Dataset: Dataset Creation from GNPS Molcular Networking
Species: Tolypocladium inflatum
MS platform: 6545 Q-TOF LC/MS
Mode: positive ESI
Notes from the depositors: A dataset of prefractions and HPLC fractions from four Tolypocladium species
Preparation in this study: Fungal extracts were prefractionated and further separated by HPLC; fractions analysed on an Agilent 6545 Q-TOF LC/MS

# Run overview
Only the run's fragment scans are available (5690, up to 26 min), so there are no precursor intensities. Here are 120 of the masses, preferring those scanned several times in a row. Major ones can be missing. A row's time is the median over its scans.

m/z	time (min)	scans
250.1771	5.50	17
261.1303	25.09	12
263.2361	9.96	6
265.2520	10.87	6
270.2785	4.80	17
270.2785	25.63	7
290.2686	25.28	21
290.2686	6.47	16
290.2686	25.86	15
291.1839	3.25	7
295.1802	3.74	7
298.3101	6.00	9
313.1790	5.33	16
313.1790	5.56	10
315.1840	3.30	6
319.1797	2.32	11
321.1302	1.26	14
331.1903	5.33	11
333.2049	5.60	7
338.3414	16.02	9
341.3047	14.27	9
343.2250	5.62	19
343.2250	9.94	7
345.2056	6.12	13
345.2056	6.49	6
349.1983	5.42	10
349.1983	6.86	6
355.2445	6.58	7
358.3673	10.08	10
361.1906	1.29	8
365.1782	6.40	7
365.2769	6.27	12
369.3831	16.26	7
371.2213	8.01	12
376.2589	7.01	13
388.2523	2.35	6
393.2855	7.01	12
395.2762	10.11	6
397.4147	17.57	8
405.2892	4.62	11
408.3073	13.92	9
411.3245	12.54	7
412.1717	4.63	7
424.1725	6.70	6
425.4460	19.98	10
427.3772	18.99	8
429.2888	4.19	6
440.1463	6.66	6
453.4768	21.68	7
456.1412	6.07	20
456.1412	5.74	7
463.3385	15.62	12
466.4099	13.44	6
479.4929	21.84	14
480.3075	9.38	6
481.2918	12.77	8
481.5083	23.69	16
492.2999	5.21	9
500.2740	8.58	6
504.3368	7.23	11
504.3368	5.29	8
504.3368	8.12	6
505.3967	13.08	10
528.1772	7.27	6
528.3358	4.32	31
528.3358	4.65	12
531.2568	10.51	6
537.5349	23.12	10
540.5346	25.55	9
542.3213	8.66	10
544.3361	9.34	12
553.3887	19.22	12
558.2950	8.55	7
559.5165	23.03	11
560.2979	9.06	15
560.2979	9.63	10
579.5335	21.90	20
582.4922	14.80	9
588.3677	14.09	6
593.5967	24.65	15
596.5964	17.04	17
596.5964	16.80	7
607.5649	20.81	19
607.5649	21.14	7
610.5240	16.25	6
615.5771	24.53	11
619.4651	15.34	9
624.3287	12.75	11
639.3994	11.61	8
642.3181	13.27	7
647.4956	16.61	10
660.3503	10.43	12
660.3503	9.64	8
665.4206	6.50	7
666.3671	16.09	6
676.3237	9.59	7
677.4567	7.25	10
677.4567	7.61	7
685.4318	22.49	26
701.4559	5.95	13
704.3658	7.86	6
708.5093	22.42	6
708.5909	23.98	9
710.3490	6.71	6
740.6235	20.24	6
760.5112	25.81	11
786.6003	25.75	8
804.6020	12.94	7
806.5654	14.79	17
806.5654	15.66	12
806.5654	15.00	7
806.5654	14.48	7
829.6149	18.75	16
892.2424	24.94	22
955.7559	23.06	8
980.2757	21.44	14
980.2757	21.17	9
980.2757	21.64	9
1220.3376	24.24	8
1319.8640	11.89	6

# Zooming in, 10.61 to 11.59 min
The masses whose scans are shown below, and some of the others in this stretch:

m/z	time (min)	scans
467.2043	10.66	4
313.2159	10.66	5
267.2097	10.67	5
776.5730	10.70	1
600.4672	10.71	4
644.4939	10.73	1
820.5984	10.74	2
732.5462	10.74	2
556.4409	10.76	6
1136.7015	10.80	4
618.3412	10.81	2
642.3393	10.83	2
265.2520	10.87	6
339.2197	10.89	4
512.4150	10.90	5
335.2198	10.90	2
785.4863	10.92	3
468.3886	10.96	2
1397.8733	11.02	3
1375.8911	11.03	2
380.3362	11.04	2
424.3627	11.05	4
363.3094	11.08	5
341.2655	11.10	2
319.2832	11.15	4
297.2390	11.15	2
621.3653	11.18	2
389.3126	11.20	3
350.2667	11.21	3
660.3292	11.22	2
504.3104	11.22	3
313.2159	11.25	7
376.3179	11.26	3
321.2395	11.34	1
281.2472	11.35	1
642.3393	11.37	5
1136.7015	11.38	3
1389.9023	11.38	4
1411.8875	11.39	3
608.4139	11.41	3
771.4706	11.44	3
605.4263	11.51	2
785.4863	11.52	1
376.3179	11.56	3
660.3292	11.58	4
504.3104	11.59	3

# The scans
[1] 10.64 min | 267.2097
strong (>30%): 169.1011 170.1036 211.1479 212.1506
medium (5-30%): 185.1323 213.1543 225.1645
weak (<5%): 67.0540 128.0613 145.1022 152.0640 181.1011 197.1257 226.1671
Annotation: The ion is C20H27+. (p = 1.00).
Peak formulas, by exact mass: 67.0540 = C5H7+ | 169.1011 = C13H13+ | 185.1323 = C14H17+ | 211.1479 = C16H19+ | 225.1645 = C17H21+

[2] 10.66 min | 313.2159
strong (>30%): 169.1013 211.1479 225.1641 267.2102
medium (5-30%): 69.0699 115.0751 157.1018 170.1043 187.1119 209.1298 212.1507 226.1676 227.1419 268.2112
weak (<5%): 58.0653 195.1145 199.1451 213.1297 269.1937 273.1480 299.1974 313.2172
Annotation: Ion formula probably C21H29O2+. (p = 0.85).
Peak formulas, by exact mass: 69.0699 = C5H9+ | 115.0751 = C6H11O2+ | 157.1018 = C12H13+ | 169.1013 = C13H13+ | 187.1119 = C13H15O+ | 211.1479 = C16H19+ | 225.1641 = C17H21+ | 267.2102 = C20H27+ | 313.2172 = precursor

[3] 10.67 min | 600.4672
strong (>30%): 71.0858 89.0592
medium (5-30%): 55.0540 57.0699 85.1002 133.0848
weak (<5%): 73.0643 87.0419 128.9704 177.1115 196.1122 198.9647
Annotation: Formula C30H62O10, ion [M+NH4]+. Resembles Polidocanol (CCCCCCCCCCCCOCCOCCOCCOCCOCCOCCOCCOCCOCCO) but not peak for peak; possibly an isomer. The spectrum does not place double bonds or branches. (Organic oxygen compounds > Organooxygen compounds).
Peak formulas, by exact mass: 57.0699 = C4H9+ | 71.0858 = C5H11+ | 73.0643 = C4H9O+ | 89.0592 = C4H9O2+ | 177.1115 = C8H17O4+

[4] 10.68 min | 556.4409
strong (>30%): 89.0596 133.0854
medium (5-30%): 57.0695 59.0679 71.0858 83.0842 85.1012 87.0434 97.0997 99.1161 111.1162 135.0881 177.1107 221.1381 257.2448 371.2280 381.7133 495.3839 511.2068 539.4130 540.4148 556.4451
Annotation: Ion C28H62NO9+, likely [M+NH4]+ of C28H58O9; structure open. (p = 1.00). Likely class: Organooxygen compounds.
Structure candidates for C28H58O9 [M+NH4]+, most likely first: Octaethylene glycol monododecyl ether, CCCCCCCCCCCCOCCOCCOCCOCCOCCOCCOCCOCCO, p=0.50 | not listed, p=0.50
Peak formulas, by exact mass: 57.0695 = C4H9+ | 71.0858 = C5H11+ | 85.1012 = C6H13+ | 87.0434 = C4H7O2+ | 89.0596 = C4H9O2+ | 99.1161 = C7H15+ | 111.1162 = C8H15+ | 133.0854 = C6H13O3+ | 221.1381 = C10H21O5+ | 371.2280 = C16H35O9+ | 556.4451 = precursor

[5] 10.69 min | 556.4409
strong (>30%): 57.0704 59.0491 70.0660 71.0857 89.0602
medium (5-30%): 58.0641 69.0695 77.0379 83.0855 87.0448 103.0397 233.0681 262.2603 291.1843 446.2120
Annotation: The ion is C28H62NO9+. (p = 0.96). Likely class: Organooxygen compounds.
Peak formulas, by exact mass: 57.0704 = C4H9+ | 59.0491 = C3H7O+ | 69.0695 = C5H9+ | 71.0857 = C5H11+ | 77.0379 = C6H5+ | 83.0855 = C6H11+ | 87.0448 = C4H7O2+ | 89.0602 = C4H9O2+ | 103.0397 = C4H7O3+

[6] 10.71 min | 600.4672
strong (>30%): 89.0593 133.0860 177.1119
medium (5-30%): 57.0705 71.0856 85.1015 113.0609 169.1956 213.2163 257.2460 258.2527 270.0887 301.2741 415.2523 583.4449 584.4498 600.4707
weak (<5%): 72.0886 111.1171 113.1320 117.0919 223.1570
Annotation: C30H62O10, [M+NH4]+: Polidocanol or an isomer (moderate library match). CCCCCCCCCCCCOCCOCCOCCOCCOCCOCCOCCOCCOCCO Branching and double-bond position are not determined by this spectrum. Class: Organooxygen compounds.
Peak formulas, by exact mass: 57.0705 = C4H9+ | 71.0856 = C5H11+ | 85.1015 = C6H13+ | 89.0593 = C4H9O2+ | 117.0919 = C6H13O2+ | 133.0860 = C6H13O3+ | 177.1119 = C8H17O4+ | 301.2741 = C18H37O3+ | 600.4707 = precursor

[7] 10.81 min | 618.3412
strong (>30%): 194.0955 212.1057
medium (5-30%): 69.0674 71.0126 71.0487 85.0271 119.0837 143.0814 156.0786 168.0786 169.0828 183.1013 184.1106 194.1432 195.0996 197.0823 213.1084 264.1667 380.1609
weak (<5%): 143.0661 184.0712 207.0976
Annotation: Fragments with one fitting formula: 143.0814 C6H11N2O2+, 71.0126 C3H3O2+.

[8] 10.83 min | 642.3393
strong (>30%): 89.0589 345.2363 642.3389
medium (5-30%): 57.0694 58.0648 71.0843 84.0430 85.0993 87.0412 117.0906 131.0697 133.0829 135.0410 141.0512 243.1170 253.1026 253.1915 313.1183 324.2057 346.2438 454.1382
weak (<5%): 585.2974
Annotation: Fragments with one fitting formula: 58.0648 C3H8N+, 57.0694 C4H9+.

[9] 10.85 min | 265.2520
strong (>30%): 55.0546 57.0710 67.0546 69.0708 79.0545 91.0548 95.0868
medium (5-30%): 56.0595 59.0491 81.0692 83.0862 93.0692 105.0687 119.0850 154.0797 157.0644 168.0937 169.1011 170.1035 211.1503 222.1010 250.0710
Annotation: The ion is C18H33O+. (p = 0.99).
Structure candidates for C18H32O [M+H]+, most likely first: 4-methyl-7,11-heptadecadienal, CCCCCC=CCCC=CCCC(C)CCC=O, p=0.04 | octadeca-11,13-dienal, CCCCC=CC=CCCCCCCCCCC=O, p=0.03 | not listed, p=0.93
Peak formulas, by exact mass: 55.0546 = C4H7+ | 59.0491 = C3H7O+ | 67.0546 = C5H7+ | 69.0708 = C5H9+ | 79.0545 = C6H7+ | 81.0692 = C6H9+ | 83.0862 = C6H11+ | 91.0548 = C7H7+ | 93.0692 = C7H9+ | 119.0850 = C9H11+

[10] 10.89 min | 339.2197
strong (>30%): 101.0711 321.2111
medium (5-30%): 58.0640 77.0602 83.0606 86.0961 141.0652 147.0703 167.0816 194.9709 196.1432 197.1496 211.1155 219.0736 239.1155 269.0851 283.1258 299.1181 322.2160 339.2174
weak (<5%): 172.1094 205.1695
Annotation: Losses from the precursor: H2O to 321.2111. Fragments with one fitting formula: 101.0711 C4H9N2O+, 86.0961 C5H12N+, 83.0606 C4H7N2+, 77.0602 C3H9O2+. Formula candidates: C17H31N4OS+, score 0.20.

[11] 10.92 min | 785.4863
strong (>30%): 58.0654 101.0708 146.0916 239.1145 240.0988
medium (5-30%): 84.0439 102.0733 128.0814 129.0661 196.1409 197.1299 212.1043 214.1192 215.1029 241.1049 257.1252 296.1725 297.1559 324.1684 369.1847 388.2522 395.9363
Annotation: Fragments with one fitting formula: 129.0661 C5H9N2O2+, 101.0708 C4H9N2O+, 84.0439 C4H6NO+, 58.0654 C3H8N+. Possible markers: 84.0439 (glutamate or glutamine fragment).

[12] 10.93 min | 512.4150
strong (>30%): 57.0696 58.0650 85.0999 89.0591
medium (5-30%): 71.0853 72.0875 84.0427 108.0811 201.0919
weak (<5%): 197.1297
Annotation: The ion is C26H58NO8+. (p = 0.97). Likely class: Organooxygen compounds.
Peak formulas, by exact mass: 57.0696 = C4H9+ | 71.0853 = C5H11+ | 89.0591 = C4H9O2+

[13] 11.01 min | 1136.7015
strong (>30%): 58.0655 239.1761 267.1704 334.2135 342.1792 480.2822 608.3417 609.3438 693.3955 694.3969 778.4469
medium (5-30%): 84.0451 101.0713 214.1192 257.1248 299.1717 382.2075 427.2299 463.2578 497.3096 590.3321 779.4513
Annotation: Fragments with one fitting formula: 101.0713 C4H9N2O+, 84.0451 C4H6NO+, 58.0655 C3H8N+. Possible markers: 84.0451 (glutamate or glutamine fragment).

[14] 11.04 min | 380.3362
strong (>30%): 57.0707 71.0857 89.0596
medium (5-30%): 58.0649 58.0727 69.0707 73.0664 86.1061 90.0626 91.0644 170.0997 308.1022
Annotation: Likely 3,6,9,12-Tetraoxatetracosan-1-ol, CCCCCCCCCCCCOCCOCCOCCOCCO or a close isomer (C20H42O5, [M+NH4]+). This scan alone may not settle the call. (p = 0.74).
Peak formulas, by exact mass: 57.0707 = C4H9+ | 69.0707 = C5H9+ | 71.0857 = C5H11+

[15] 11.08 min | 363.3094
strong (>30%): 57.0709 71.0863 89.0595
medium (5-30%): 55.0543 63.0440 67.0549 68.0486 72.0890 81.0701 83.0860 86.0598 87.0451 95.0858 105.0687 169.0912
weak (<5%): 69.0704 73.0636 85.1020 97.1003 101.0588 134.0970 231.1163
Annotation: Comes out with scan 14, and the two masses fit one molecule, C20H42O5, as [M+NH4]+ there and [M+H]+ here. So this ion is probably C20H43O5+.
Structure candidates for C20H42O5 [M+H]+, most likely first: 3,6,9,12-Tetraoxatetracosan-1-ol, CCCCCCCCCCCCOCCOCCOCCOCCO, p=0.12 | not listed, p=0.88
Peak formulas, by exact mass: 55.0543 = C4H7+ | 57.0709 = C4H9+ | 63.0440 = C2H7O2+ | 67.0549 = C5H7+ | 69.0704 = C5H9+ | 71.0863 = C5H11+ | 81.0701 = C6H9+ | 83.0860 = C6H11+ | 87.0451 = C4H7O2+ | 95.0858 = C7H11+

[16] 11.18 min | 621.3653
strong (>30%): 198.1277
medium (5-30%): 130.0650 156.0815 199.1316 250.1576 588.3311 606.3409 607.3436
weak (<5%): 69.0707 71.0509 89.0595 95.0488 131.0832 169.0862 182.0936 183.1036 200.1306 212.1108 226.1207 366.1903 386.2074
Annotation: Fragments with one fitting formula: 156.0815 C11H10N+, 130.0650 C9H8N+. Possible markers: 130.0650 (indole methylene).

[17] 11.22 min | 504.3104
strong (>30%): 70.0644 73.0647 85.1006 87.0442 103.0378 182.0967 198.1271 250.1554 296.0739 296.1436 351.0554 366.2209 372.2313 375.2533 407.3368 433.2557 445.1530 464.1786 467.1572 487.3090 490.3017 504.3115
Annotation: Fragments with one fitting formula: 87.0442 C4H7O2+.

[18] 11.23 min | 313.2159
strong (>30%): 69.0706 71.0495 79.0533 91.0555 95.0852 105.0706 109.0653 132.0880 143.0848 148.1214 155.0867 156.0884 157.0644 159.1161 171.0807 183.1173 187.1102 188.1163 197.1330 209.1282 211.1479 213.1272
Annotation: The ion is C21H29O2+. (p = 0.97).
Peak formulas, by exact mass: 69.0706 = C5H9+ | 71.0495 = C4H7O+ | 95.0852 = C7H11+ | 105.0706 = C8H9+ | 109.0653 = C7H9O+ | 155.0867 = C12H11+ | 157.0644 = C11H9O+ | 171.0807 = C12H11O+ | 183.1173 = C14H15+ | 197.1330 = C15H17+ | 211.1479 = C16H19+ | 213.1272 = C15H17O+

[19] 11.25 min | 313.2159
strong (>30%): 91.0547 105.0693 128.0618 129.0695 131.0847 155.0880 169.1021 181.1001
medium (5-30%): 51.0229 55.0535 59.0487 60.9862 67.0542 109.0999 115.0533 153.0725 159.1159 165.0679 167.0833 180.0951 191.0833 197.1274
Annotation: The ion is C21H29O2+. (p = 0.93).
Peak formulas, by exact mass: 51.0229 = C4H3+ | 55.0535 = C4H7+ | 59.0487 = C3H7O+ | 67.0542 = C5H7+ | 91.0547 = C7H7+ | 105.0693 = C8H9+ | 128.0618 = C10H8+• | 129.0695 = C10H9+ | 169.1021 = C13H13+

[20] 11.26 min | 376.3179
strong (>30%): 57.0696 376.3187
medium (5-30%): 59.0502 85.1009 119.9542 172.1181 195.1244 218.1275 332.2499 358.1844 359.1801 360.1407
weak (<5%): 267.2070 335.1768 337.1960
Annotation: Fragments with one fitting formula: 85.1009 C6H13+, 57.0696 C4H9+.

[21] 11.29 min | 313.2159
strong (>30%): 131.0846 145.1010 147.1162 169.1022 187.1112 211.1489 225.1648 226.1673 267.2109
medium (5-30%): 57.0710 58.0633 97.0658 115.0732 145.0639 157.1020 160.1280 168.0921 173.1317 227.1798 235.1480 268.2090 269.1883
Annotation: The ion is C21H29O2+. (p = 0.96).
Peak formulas, by exact mass: 57.0710 = C4H9+ | 97.0658 = C6H9O+ | 145.1010 = C11H13+ | 147.1162 = C11H15+ | 157.1020 = C12H13+ | 169.1022 = C13H13+ | 187.1112 = C13H15O+ | 211.1489 = C16H19+ | 225.1648 = C17H21+ | 227.1798 = C17H23+ | 235.1480 = C18H19+ | 267.2109 = C20H27+

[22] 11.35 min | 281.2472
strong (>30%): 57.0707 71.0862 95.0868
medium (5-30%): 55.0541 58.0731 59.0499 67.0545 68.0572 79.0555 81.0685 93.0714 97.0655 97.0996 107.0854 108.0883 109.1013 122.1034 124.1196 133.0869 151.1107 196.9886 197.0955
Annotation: Ion C18H33O2+, likely [M+H]+ of C18H32O2; structure open. (p = 0.79).
Peak formulas, by exact mass: 55.0541 = C4H7+ | 57.0707 = C4H9+ | 59.0499 = C3H7O+ | 67.0545 = C5H7+ | 71.0862 = C5H11+ | 97.0655 = C6H9O+ | 107.0854 = C8H11+ | 109.1013 = C8H13+

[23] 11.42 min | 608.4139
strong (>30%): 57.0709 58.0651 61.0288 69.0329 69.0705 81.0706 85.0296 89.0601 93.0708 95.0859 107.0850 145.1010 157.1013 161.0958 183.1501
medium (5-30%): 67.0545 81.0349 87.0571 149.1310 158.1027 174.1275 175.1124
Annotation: Ion formula probably C34H58NO8+. (p = 0.81).
Peak formulas, by exact mass: 57.0709 = C4H9+ | 61.0288 = C2H5O2+ | 67.0545 = C5H7+ | 69.0329 = C4H5O+ | 69.0705 = C5H9+ | 81.0706 = C6H9+ | 93.0708 = C7H9+ | 95.0859 = C7H11+ | 107.0850 = C8H11+ | 145.1010 = C11H13+ | 157.1013 = C12H13+ | 161.0958 = C11H13O+ | 174.1275 = C12H16N+ | 175.1124 = C12H15O+

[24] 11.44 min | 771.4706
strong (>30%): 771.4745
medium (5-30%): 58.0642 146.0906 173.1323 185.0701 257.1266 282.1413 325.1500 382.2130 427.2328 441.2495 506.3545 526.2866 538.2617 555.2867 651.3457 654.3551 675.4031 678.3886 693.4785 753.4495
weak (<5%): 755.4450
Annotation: Fragments with one fitting formula: 173.1323 C13H17+.

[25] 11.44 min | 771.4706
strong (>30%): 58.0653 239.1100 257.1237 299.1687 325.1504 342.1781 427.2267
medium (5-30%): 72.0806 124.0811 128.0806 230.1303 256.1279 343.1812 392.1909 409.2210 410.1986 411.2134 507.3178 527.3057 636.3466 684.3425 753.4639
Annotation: Losses from the precursor: H2O to 753.4639. Fragments with one fitting formula: 72.0806 C4H10N+, 58.0653 C3H8N+.

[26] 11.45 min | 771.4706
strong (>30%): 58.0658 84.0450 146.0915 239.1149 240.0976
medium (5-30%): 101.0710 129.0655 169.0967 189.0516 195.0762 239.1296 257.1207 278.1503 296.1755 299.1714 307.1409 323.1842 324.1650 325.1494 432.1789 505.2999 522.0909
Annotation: Fragments with one fitting formula: 129.0655 C5H9N2O2+, 101.0710 C4H9N2O+, 84.0450 C4H6NO+, 58.0658 C3H8N+. Possible markers: 84.0450 (glutamate or glutamine fragment).

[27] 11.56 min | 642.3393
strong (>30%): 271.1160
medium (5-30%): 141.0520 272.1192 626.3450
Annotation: Ion formula probably C34H53KNO8+. This ion alone may not settle the call.

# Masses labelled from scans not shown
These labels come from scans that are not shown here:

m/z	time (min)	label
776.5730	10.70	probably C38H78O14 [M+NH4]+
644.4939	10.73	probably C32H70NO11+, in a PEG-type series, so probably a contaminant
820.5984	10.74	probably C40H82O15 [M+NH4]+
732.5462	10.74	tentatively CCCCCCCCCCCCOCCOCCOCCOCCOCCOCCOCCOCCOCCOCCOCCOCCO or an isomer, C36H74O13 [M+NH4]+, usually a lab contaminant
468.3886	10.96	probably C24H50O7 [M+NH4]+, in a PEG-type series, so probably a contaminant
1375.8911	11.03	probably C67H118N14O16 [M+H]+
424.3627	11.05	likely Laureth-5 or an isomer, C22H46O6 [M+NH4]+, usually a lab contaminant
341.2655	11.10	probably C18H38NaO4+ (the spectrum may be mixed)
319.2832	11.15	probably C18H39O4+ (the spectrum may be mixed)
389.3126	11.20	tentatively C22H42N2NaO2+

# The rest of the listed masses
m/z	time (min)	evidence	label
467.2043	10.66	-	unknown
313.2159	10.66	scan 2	tentatively C21H29O2+
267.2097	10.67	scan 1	C20H27+
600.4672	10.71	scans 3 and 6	tentatively Polidocanol or an isomer, C30H62O10 [M+NH4]+, usually a lab contaminant
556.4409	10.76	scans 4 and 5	probably C28H58O9 [M+NH4]+, in a PEG-type series, so probably a contaminant
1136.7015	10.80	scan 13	unknown
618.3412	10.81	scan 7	unknown
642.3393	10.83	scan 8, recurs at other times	unknown (perhaps background, or a peak's tail)
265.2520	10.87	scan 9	C18H33O+
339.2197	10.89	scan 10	unknown
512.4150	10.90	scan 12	C26H58NO8+, in a PEG-type series, so probably a contaminant
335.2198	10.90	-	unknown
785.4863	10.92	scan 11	unknown
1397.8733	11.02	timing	probably [M+Na]+ of the molecule that gives 1375.8911 (C67H118N14O16)
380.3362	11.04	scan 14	likely 3,6,9,12-Tetraoxatetracosan-1-ol or an isomer, C20H42O5 [M+NH4]+, usually a lab contaminant
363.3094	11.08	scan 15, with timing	probably [M+H]+ of the molecule that gives 380.3362 (likely 3,6,9,12-Tetraoxatetracosan-1-ol or an isomer), usually a lab contaminant
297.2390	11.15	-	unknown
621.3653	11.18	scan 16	unknown
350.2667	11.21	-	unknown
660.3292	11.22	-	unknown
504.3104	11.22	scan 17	unknown
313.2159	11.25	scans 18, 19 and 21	C21H29O2+
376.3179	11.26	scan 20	unknown
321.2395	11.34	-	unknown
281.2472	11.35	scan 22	probably C18H32O2 [M+H]+
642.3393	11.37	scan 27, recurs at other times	tentatively C34H53KNO8+ (perhaps background, or a peak's tail)
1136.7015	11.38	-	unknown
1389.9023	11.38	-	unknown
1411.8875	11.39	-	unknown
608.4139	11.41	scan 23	tentatively C34H58NO8+
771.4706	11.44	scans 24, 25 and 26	unknown
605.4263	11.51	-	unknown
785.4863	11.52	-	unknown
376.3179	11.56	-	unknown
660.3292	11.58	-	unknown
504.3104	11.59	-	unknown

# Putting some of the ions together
- At 11.03 min, 2 masses probably come from one molecule, C67H118N14O16: 1375.8911 [M+H]+ and 1397.8733 [M+Na]+.
- At 11.04 min, 2 masses probably come from one molecule, likely 3,6,9,12-Tetraoxatetracosan-1-ol or an isomer (C20H42O5), usually a lab contaminant: 380.3362 [M+NH4]+ and 363.3094 [M+H]+.